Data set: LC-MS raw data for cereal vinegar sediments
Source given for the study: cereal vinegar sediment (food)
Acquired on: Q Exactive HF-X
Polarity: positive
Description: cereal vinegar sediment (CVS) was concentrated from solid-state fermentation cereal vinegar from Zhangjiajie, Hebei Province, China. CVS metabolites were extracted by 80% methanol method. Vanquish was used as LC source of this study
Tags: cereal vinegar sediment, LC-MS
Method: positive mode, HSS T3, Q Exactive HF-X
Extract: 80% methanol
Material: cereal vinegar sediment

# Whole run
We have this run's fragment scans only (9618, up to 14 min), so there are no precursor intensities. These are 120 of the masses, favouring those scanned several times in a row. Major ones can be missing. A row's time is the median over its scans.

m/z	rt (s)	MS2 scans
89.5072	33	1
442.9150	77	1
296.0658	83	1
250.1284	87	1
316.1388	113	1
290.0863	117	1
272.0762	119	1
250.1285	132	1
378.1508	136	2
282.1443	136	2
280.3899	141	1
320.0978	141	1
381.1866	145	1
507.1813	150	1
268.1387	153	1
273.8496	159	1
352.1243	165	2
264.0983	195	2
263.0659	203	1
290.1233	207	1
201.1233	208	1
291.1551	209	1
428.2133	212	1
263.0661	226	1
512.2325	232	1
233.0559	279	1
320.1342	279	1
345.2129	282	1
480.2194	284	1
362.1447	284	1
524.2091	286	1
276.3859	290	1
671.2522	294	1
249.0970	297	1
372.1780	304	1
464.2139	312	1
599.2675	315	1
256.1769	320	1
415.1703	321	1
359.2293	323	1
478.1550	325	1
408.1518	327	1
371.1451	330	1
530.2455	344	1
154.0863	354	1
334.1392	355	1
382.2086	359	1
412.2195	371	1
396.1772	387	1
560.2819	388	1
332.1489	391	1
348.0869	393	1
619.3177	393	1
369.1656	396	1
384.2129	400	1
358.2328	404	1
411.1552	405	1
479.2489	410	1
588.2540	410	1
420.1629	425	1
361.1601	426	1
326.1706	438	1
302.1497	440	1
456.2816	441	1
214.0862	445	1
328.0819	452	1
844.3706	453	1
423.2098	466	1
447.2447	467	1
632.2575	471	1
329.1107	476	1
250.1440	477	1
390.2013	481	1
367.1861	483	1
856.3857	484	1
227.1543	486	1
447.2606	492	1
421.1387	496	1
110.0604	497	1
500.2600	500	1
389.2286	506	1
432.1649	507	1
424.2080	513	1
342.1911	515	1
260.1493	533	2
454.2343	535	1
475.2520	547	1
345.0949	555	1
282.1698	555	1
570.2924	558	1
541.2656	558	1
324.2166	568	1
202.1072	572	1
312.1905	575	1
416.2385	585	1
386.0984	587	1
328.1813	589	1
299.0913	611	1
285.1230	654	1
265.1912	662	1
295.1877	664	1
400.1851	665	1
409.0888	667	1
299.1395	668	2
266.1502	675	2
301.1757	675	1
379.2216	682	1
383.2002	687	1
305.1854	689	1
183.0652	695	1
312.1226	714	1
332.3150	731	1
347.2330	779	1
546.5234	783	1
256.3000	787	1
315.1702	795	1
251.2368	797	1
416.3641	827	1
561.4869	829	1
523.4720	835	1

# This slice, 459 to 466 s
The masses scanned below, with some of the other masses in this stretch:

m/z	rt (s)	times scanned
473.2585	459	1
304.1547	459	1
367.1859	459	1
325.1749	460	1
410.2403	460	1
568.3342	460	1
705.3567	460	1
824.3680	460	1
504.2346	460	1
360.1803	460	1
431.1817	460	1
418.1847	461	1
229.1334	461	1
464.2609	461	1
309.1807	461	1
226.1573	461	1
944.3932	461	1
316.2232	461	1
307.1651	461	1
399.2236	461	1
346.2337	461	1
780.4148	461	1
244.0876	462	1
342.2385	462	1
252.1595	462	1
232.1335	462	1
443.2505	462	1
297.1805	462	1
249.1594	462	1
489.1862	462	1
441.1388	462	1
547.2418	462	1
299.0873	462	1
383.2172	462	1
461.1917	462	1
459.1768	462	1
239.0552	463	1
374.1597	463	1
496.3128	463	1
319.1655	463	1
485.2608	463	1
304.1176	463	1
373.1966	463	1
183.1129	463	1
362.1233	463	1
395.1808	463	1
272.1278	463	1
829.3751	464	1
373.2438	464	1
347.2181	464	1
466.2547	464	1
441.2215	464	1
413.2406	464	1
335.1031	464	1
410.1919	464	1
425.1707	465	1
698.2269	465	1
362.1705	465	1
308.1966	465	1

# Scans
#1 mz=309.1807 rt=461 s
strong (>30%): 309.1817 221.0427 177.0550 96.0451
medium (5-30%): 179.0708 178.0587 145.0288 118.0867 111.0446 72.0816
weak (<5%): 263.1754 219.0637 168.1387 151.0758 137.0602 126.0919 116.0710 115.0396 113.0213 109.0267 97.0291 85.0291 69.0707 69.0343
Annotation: The ion is C16H25N2O4+. (p = 0.96).
Peak formulas, by exact mass: 309.1817 C16H25N2O4+ (precursor) | 179.0708 C10H11O3+ | 177.0550 C10H9O3+ | 168.1387 C10H18NO+ | 145.0288 C9H5O2+ | 118.0867 C5H12NO2+ | 116.0710 C5H10NO2+ | 111.0446 C6H7O2+ | 97.0291 C5H5O2+ | 96.0451 C5H6NO+ | 72.0816 C4H10N+ | 69.0343 C4H5O+

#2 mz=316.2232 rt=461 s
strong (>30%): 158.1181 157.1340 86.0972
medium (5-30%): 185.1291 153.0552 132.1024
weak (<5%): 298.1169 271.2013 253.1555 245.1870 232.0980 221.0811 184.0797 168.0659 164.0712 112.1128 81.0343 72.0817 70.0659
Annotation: Likely formula C15H29N3O4 ([M+H]+, ion C15H30N3O4+). (p = 0.99).
Peak formulas, by exact mass: 185.1291 C9H17N2O2+ | 158.1181 C8H16NO2+ | 157.1340 C8H17N2O+ | 153.0552 C8H9O3+ | 132.1024 C6H14NO2+ | 112.1128 C7H14N+ | 86.0972 C5H12N+

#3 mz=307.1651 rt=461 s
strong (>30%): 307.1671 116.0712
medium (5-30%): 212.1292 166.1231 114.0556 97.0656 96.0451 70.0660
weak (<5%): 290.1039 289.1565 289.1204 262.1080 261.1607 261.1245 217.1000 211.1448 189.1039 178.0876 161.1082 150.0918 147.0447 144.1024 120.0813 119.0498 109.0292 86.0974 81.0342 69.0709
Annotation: The ion is C16H23N2O4+. (p = 0.94). Class: Carboxylic acids and derivatives.
Peak formulas, by exact mass: 307.1671 C16H23N2O4+ (precursor) | 289.1565 C16H21N2O3+ (loss of H2O) | 262.1080 C14H16NO4+ (loss of C2H7N) | 261.1607 C15H21N2O2+ (loss of CH2O2) | 261.1245 C14H17N2O3+ (loss of C2H6O) | 212.1292 C11H18NO3+ (loss of C5H5NO) | 211.1448 C11H19N2O2+ (loss of C5H4O2) | 189.1039 C11H13N2O+ | 178.0876 C10H12NO2+ | 166.1231 C10H16NO+ | 161.1082 C10H13N2+ | 150.0918 C9H12NO+ | 147.0447 C9H7O2+ | 144.1024 C7H14NO2+ | 120.0813 C8H10N+ | 119.0498 C8H7O+ | 116.0712 C5H10NO2+ | 114.0556 C5H8NO2+ | 109.0292 C6H5O2+ | 97.0656 C6H9O+ | 96.0451 C5H6NO+ | 86.0974 C5H12N+ | 81.0342 C5H5O+ | 70.0660 C4H8N+ | 69.0709 C5H9+

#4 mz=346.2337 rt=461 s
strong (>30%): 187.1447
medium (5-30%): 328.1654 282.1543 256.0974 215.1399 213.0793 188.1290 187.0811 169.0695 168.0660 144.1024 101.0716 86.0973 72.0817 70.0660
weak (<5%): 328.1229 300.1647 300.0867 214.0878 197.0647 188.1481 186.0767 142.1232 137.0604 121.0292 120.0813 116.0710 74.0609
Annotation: Best ion formula, uncertain: C16H32N3O5+. (p = 0.57).
Chance of each structure for C16H31N3O5 [M+H]+: Thr-Ile-Leu, CCC(C)C(NC(=O)C(N)C(C)O)C(=O)NC(CC(C)C)C(=O)O, p=0.13 | Thr-Ile-Ile, CCC(C)C(NC(=O)C(NC(=O)C(N)C(C)O)C(C)CC)C(=O)O, p=0.11 | Thr-Leu-Ile, CCC(C)C(NC(=O)C(CC(C)C)NC(=O)C(N)C(C)O)C(=O)O, p=0.09 | Thr-Leu-Leu, CC(C)CC(NC(=O)C(CC(C)C)NC(=O)C(N)C(C)O)C(=O)O, p=0.06 | something else, p=0.61
Peak formulas, by exact mass: 215.1399 C10H19N2O3+ | 188.1290 C9H18NO3+ | 187.1447 C9H19N2O2+ | 186.0767 C8H12NO4+ | 168.0660 C8H10NO3+ | 144.1024 C7H14NO2+ | 101.0716 C4H9N2O+ | 86.0973 C5H12N+ | 74.0609 C3H8NO+ | 72.0817 C4H10N+ | 70.0660 C4H8N+

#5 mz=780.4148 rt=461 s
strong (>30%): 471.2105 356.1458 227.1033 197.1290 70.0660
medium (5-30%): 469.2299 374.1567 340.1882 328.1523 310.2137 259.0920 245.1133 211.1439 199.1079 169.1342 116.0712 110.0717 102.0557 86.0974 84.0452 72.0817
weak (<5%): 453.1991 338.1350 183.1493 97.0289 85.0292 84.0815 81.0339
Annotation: Likely formula C36H57N7O12 ([M+H]+, ion C36H58N7O12+). (p = 0.97). Class: Polypeptides.
Peak formulas, by exact mass: 471.2105 C20H31N4O9+ | 340.1882 C16H26N3O5+ | 310.2137 C16H28N3O3+ | 245.1133 C8H15N5O4+• | 227.1033 C10H15N2O4+ | 199.1079 C9H15N2O3+ | 197.1290 C10H17N2O2+ | 183.1493 C10H19N2O+ | 169.1342 C9H17N2O+ | 116.0712 C5H10NO2+ | 110.0717 C5H8N3+ | 102.0557 C4H8NO2+ | 97.0289 C5H5O2+ | 86.0974 C5H12N+ | 85.0292 C4H5O2+ | 84.0452 C4H6NO+ | 72.0817 C4H10N+ | 70.0660 C4H8N+

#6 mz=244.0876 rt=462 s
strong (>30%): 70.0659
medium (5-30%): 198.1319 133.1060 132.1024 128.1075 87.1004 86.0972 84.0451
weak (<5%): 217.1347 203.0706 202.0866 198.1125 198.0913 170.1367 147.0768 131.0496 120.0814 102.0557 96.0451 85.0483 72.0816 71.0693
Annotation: Low-mass fragments fit 86.0972 C5H12N+. Commonly read as 86.0972 (leucine or isoleucine immonium), though other structures fit. No formula scored well. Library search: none.

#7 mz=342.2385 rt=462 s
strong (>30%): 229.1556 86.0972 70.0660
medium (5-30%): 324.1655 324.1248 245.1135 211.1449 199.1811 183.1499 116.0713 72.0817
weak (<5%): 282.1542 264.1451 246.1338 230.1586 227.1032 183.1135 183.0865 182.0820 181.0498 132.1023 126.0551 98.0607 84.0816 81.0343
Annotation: C17H31N3O4, [M+H]+: diprotin A or an isomer (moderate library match). CCC(C)C(N)C(=O)N1CCCC1C(=O)NC(C(=O)O)C(C)CC. Class: Carboxylic acids and derivatives.
Peak formulas, by exact mass: 229.1556 C11H21N2O3+ | 211.1449 C11H19N2O2+ | 183.1499 C10H19N2O+ | 132.1023 C6H14NO2+ | 126.0551 C6H8NO2+ | 116.0713 C5H10NO2+ | 98.0607 C5H8NO+ | 86.0972 C5H12N+ | 84.0816 C5H10N+ | 72.0817 C4H10N+ | 70.0660 C4H8N+

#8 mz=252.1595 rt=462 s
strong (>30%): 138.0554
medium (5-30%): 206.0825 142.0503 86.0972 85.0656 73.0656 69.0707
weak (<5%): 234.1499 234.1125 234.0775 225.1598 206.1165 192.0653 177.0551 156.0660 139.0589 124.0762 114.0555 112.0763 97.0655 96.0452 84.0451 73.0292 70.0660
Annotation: Likely formula C14H21NO3 ([M+H]+, ion C14H22NO3+). (p = 0.70).
Peak formulas, by exact mass: 234.1499 C14H20NO2+ (loss of H2O) | 156.0660 C7H10NO3+ (loss of C7H12) | 142.0503 C6H8NO3+ | 138.0554 C7H8NO2+ | 112.0763 C6H10NO+ | 97.0655 C6H9O+ | 86.0972 C5H12N+ | 85.0656 C5H9O+ | 73.0656 C4H9O+ | 69.0707 C5H9+

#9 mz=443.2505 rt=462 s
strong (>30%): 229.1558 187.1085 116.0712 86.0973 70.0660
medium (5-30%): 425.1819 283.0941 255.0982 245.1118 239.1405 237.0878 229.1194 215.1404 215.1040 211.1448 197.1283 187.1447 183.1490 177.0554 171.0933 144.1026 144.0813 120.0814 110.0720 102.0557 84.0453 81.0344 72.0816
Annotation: Likely formula C20H34N4O7 ([M+H]+, ion C20H35N4O7+). (p = 0.94).
Peak formulas, by exact mass: 283.0941 C12H15N2O6+ | 255.0982 C11H15N2O5+ | 239.1405 C12H19N2O3+ | 237.0878 C11H13N2O4+ | 229.1558 C11H21N2O3+ | 229.1194 C10H17N2O4+ | 215.1404 C10H19N2O3+ | 215.1040 C9H15N2O4+ | 211.1448 C11H19N2O2+ | 187.1447 C9H19N2O2+ | 187.1085 C8H15N2O3+ | 177.0554 C10H9O3+ | 171.0933 C11H11N2+ | 144.1026 C7H14NO2+ | 144.0813 C10H10N+ | 120.0814 C8H10N+ | 116.0712 C5H10NO2+ | 110.0720 C5H8N3+ | 102.0557 C4H8NO2+ | 86.0973 C5H12N+ | 84.0453 C4H6NO+ | 81.0344 C5H5O+ | 72.0816 C4H10N+ | 70.0660 C4H8N+

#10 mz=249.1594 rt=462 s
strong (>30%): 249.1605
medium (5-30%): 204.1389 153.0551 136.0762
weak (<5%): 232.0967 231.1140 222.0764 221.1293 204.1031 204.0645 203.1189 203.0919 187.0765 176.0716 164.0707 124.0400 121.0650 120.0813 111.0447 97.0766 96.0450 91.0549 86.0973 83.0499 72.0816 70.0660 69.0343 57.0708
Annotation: The ion is C14H21N2O2+. Another ion of the same compound would help confirm this. (p = 0.91).
Peak formulas, by exact mass: 249.1605 C14H21N2O2+ (precursor) | 221.1293 C12H17N2O2+ (loss of C2H4) | 204.1389 C13H18NO+ (loss of CH3NO) | 204.1031 C12H14NO2+ (loss of C2H7N) | 203.1189 C12H15N2O+ (loss of C2H6O) | 176.0716 C10H10NO2+ (loss of C4H11N) | 164.0707 C9H10NO2+ (loss of C5H11N) | 136.0762 C8H10NO+ | 124.0400 C6H6NO2+ | 121.0650 C8H9O+ | 120.0813 C8H10N+ | 111.0447 C6H7O2+ | 97.0766 C5H9N2+ | 96.0450 C5H6NO+ | 91.0549 C7H7+ | 86.0973 C5H12N+ | 83.0499 C5H7O+ | 72.0816 C4H10N+ | 70.0660 C4H8N+ | 69.0343 C4H5O+ | 57.0708 C4H9+

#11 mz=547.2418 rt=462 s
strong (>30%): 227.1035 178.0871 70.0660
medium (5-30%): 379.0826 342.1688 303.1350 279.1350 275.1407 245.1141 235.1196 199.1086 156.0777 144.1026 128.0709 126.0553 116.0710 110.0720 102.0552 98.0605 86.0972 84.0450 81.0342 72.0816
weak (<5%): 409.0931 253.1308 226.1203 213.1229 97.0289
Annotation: Low-mass fragments fit 156.0777 C6H10N3O2+, 144.1026 C7H14NO2+, 128.0709 C6H10NO2+, 126.0553 C6H8NO2+, 116.0710 C5H10NO2+, 110.0720 C5H8N3+, 102.0552 C4H8NO2+, 98.0605 C5H8NO+, 86.0972 C5H12N+, 84.0450 C4H6NO+, 81.0342 C5H5O+, 72.0816 C4H10N+, 70.0660 C4H8N+. Commonly read as 110.0720 (histidine immonium), 86.0972 (leucine or isoleucine immonium), 70.0660 (proline immonium), though other structures fit. No formula scored well. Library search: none.

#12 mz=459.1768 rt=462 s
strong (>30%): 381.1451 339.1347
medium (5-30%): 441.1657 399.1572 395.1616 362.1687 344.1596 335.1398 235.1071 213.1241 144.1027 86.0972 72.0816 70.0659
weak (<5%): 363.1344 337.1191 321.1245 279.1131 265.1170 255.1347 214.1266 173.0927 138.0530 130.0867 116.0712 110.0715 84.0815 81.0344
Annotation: Likely formula C23H26N2O8 ([M+H]+, ion C23H27N2O8+). (p = 0.95).
Peak formulas, by exact mass: 399.1572 C21H23N2O6+ (loss of C2H4O2) | 395.1616 C22H23N2O5+ (loss of CH2O2 + H2O) | 381.1451 C21H21N2O5+ (loss of C2H6O3) | 363.1344 C21H19N2O4+ | 339.1347 C19H19N2O4+ | 337.1191 C19H17N2O4+ | 335.1398 C20H19N2O3+ | 321.1245 C19H17N2O3+ | 213.1241 C10H17N2O3+ | 144.1027 C7H14NO2+ | 116.0712 C5H10NO2+ | 86.0972 C5H12N+ | 81.0344 C5H5O+ | 72.0816 C4H10N+ | 70.0659 C4H8N+

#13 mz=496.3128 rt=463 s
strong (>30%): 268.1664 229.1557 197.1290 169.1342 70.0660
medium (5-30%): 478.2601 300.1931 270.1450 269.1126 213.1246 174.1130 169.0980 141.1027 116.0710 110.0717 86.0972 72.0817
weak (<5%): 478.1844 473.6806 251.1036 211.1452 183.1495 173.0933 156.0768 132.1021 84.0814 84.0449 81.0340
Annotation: Likely formula C24H41N5O6 ([M+H]+, ion C24H42N5O6+). (p = 1.00). Class: Polypeptides.
Peak formulas, by exact mass: 300.1931 C14H26N3O4+ | 269.1126 C10H15N5O4+• | 268.1664 C13H22N3O3+ | 251.1036 C12H15N2O4+ | 229.1557 C11H21N2O3+ | 213.1246 C10H17N2O3+ | 197.1290 C10H17N2O2+ | 174.1130 C8H16NO3+ | 173.0933 C7H13N2O3+ | 169.1342 C9H17N2O+ | 169.0980 C8H13N2O2+ | 141.1027 C7H13N2O+ | 116.0710 C5H10NO2+ | 110.0717 C5H8N3+ | 86.0972 C5H12N+ | 72.0817 C4H10N+ | 70.0660 C4H8N+

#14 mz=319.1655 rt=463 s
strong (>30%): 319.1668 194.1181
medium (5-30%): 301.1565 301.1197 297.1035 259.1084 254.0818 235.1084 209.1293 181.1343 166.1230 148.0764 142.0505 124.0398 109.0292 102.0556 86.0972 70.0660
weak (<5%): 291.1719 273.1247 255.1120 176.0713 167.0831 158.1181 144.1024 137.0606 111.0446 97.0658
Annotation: Likely formula C17H22N2O4 ([M+H]+, ion C17H23N2O4+). This scan alone may not settle the call. (p = 0.72).
Peak formulas, by exact mass: 319.1668 C17H23N2O4+ (precursor) | 301.1565 C17H21N2O3+ (loss of H2O) | 291.1719 C16H23N2O3+ (loss of CO) | 273.1247 C15H17N2O3+ (loss of C2H6O) | 259.1084 C14H15N2O3+ (loss of C3H8O) | 235.1084 C12H15N2O3+ (loss of C5H8O) | 209.1293 C11H17N2O2+ | 194.1181 C11H16NO2+ | 181.1343 C10H17N2O+ | 176.0713 C10H10NO2+ | 167.0831 C8H11N2O2+ | 166.1230 C10H16NO+ | 158.1181 C8H16NO2+ | 148.0764 C9H10NO+ | 144.1024 C7H14NO2+ | 142.0505 C6H8NO3+ | 137.0606 C8H9O2+ | 124.0398 C6H6NO2+ | 111.0446 C6H7O2+ | 109.0292 C6H5O2+ | 102.0556 C4H8NO2+ | 97.0658 C6H9O+ | 86.0972 C5H12N+ | 70.0660 C4H8N+

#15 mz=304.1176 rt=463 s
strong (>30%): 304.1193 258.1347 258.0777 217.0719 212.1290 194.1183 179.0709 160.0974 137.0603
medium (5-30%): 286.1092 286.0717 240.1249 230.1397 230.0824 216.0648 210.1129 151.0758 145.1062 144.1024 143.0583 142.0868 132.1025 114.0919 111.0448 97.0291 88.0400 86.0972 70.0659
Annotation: Best ion formula, uncertain: C16H18NO5+.

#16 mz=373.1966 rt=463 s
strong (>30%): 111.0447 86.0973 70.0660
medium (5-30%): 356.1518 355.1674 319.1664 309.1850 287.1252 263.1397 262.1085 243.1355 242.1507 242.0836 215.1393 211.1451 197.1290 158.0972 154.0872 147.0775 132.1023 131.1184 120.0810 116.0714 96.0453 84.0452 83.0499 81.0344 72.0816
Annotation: Best ion formula, uncertain: C17H29N2O7+. (p = 0.56).
Peak formulas, by exact mass: 319.1664 C17H23N2O4+ (loss of 3 H2O) | 287.1252 C12H19N2O6+ (loss of C5H10O) | 263.1397 C14H19N2O3+ | 262.1085 C14H16NO4+ | 243.1355 C11H19N2O4+ | 215.1393 C10H19N2O3+ | 211.1451 C11H19N2O2+ | 197.1290 C10H17N2O2+ | 158.0972 C11H12N+ | 154.0872 C8H12NO2+ | 147.0775 C5H11N2O3+ | 132.1023 C6H14NO2+ | 131.1184 C6H15N2O+ | 120.0810 C8H10N+ | 116.0714 C5H10NO2+ | 111.0447 C6H7O2+ | 96.0453 C5H6NO+ | 86.0973 C5H12N+ | 84.0452 C4H6NO+ | 83.0499 C5H7O+ | 81.0344 C5H5O+ | 72.0816 C4H10N+ | 70.0660 C4H8N+

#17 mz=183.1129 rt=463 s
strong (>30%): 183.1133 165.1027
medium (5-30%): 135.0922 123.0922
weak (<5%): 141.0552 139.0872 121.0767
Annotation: The ion is C9H15N2O2+. (p = 0.99).
Peak formulas, by exact mass: 183.1133 C9H15N2O2+ (precursor) | 165.1027 C9H13N2O+ (loss of H2O) | 139.0872 C7H11N2O+ (loss of C2H4O) | 135.0922 C8H11N2+ (loss of CH4O2) | 123.0922 C7H11N2+ (loss of C2H4O2)

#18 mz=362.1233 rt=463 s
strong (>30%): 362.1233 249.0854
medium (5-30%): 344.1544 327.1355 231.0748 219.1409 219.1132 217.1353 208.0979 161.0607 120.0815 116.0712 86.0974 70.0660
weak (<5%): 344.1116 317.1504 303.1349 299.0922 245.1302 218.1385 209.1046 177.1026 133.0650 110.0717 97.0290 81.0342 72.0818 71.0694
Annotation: Best ion formula, uncertain: C18H20NO7+. (p = 0.56).
Peak formulas, by exact mass: 362.1233 C18H20NO7+ (precursor) | 299.0922 C17H15O5+ (loss of CH5NO2) | 231.0748 C9H13NO6+• | 208.0979 C11H14NO3+ | 161.0607 C10H9O2+ | 133.0650 C9H9O+ | 120.0815 C8H10N+ | 116.0712 C5H10NO2+ | 97.0290 C5H5O2+ | 86.0974 C5H12N+ | 81.0342 C5H5O+ | 72.0818 C4H10N+ | 70.0660 C4H8N+

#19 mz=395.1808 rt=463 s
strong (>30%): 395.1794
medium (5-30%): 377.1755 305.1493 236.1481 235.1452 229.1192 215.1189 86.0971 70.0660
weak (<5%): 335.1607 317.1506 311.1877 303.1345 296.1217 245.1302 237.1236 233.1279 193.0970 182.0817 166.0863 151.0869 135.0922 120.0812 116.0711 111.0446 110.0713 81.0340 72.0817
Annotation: Mass differences fit C2H4O2 to 335.1607, C6H12O6 to 215.1189. Low-mass fragments fit 135.0922 C8H11N2+, 120.0812 C8H10N+, 116.0711 C5H10NO2+, 111.0446 C6H7O2+, 110.0713 C5H8N3+, 86.0971 C5H12N+, 81.0340 C5H5O+, 72.0817 C4H10N+, 70.0660 C4H8N+. Commonly read as 120.0812 (phenylalanine immonium), 110.0713 (histidine immonium), 86.0971 (leucine or isoleucine immonium), though other structures fit. No formula scored well. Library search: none.

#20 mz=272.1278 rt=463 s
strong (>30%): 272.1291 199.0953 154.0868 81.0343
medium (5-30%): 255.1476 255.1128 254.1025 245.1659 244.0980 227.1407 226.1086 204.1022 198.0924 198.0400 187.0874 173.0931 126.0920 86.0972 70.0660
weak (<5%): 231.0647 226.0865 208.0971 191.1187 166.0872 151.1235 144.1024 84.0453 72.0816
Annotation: Low-mass fragments fit 154.0868 C8H12NO2+, 144.1024 C7H14NO2+, 126.0920 C7H12NO+, 86.0972 C5H12N+, 81.0343 C5H5O+, 70.0660 C4H8N+. No formula scored well. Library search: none.

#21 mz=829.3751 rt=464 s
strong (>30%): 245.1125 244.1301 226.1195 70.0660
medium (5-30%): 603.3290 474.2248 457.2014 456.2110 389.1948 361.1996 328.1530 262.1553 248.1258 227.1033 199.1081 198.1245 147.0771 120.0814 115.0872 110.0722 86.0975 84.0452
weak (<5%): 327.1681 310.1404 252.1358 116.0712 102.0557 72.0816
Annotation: Best ion formula, uncertain: C38H53N8O13+. (p = 0.56).
Peak formulas, by exact mass: 474.2248 C24H32N3O7+ | 310.1404 C14H20N3O5+ | 262.1553 C14H20N3O2+ | 252.1358 C12H18N3O3+ | 244.1301 C10H18N3O4+ | 227.1033 C10H15N2O4+ | 226.1195 C10H16N3O3+ | 199.1081 C9H15N2O3+ | 198.1245 C9H16N3O2+ | 147.0771 C5H11N2O3+ | 120.0814 C8H10N+ | 116.0712 C5H10NO2+ | 115.0872 C5H11N2O+ | 110.0722 C5H8N3+ | 102.0557 C4H8NO2+ | 86.0975 C5H12N+ | 84.0452 C4H6NO+ | 72.0816 C4H10N+ | 70.0660 C4H8N+

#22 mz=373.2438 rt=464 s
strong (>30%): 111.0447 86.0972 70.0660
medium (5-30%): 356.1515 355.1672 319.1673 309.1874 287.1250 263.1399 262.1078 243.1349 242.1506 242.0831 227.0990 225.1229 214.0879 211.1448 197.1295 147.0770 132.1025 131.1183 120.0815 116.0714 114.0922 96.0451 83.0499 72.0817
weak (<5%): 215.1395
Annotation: Low-mass fragments fit 147.0770 C5H11N2O3+, 132.1025 C6H14NO2+, 131.1183 C6H15N2O+, 120.0815 C8H10N+, 116.0714 C5H10NO2+, 114.0922 C6H12NO+, 111.0447 C6H7O2+, 96.0451 C5H6NO+, 86.0972 C5H12N+, 83.0499 C5H7O+, 72.0817 C4H10N+, 70.0660 C4H8N+. Commonly read as 86.0972 (leucine or isoleucine immonium), 70.0660 (proline immonium), though other structures fit. Candidate ion formulas, none certain: C17H33N4O5+ 0.13. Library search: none.

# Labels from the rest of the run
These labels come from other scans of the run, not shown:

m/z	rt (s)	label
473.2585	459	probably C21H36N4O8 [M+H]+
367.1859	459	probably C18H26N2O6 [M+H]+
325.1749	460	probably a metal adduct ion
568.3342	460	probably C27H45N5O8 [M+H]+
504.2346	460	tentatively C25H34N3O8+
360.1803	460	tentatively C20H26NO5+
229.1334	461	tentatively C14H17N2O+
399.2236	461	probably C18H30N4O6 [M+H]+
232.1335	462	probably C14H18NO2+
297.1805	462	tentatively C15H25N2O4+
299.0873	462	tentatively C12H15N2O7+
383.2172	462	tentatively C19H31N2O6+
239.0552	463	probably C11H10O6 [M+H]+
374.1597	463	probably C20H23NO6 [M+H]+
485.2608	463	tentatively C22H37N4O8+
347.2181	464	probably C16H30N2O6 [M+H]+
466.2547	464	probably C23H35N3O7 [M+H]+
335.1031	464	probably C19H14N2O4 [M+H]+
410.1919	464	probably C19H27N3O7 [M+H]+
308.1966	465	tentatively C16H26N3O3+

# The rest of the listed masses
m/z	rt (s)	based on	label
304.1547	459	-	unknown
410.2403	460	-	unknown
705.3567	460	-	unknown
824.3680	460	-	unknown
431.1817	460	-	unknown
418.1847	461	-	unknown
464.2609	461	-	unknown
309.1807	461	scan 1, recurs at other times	C16H25N2O4+ (perhaps background, or a peak's tail)
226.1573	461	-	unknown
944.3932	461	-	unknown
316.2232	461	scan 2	probably C15H29N3O4 [M+H]+
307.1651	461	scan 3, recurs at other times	C16H23N2O4+ (perhaps background, or a peak's tail)
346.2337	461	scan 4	tentatively C16H32N3O5+
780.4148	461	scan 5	probably C36H57N7O12 [M+H]+
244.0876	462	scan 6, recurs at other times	unknown (perhaps background, or a peak's tail)
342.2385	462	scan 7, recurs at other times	tentatively diprotin A or an isomer, C17H31N3O4 [M+H]+ (perhaps background, or a peak's tail)
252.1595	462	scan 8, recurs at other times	probably C14H21NO3 [M+H]+ (perhaps background, or a peak's tail)
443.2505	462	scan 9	probably C20H34N4O7 [M+H]+
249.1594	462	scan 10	probably C14H21N2O2+
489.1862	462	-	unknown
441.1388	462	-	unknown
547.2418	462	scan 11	unknown
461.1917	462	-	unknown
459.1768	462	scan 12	probably C23H26N2O8 [M+H]+
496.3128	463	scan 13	probably C24H41N5O6 [M+H]+
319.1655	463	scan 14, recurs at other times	probably C17H22N2O4 [M+H]+ (perhaps background, or a peak's tail)
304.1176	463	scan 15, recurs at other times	tentatively C16H18NO5+ (perhaps background, or a peak's tail)
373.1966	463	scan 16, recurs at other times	tentatively C17H29N2O7+ (perhaps background, or a peak's tail)
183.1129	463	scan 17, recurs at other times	C9H15N2O2+ (perhaps background, or a peak's tail)
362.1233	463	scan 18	tentatively C18H20NO7+
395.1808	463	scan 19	unknown
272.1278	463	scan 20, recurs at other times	unknown (perhaps background, or a peak's tail)
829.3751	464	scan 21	tentatively C38H53N8O13+
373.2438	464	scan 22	unknown
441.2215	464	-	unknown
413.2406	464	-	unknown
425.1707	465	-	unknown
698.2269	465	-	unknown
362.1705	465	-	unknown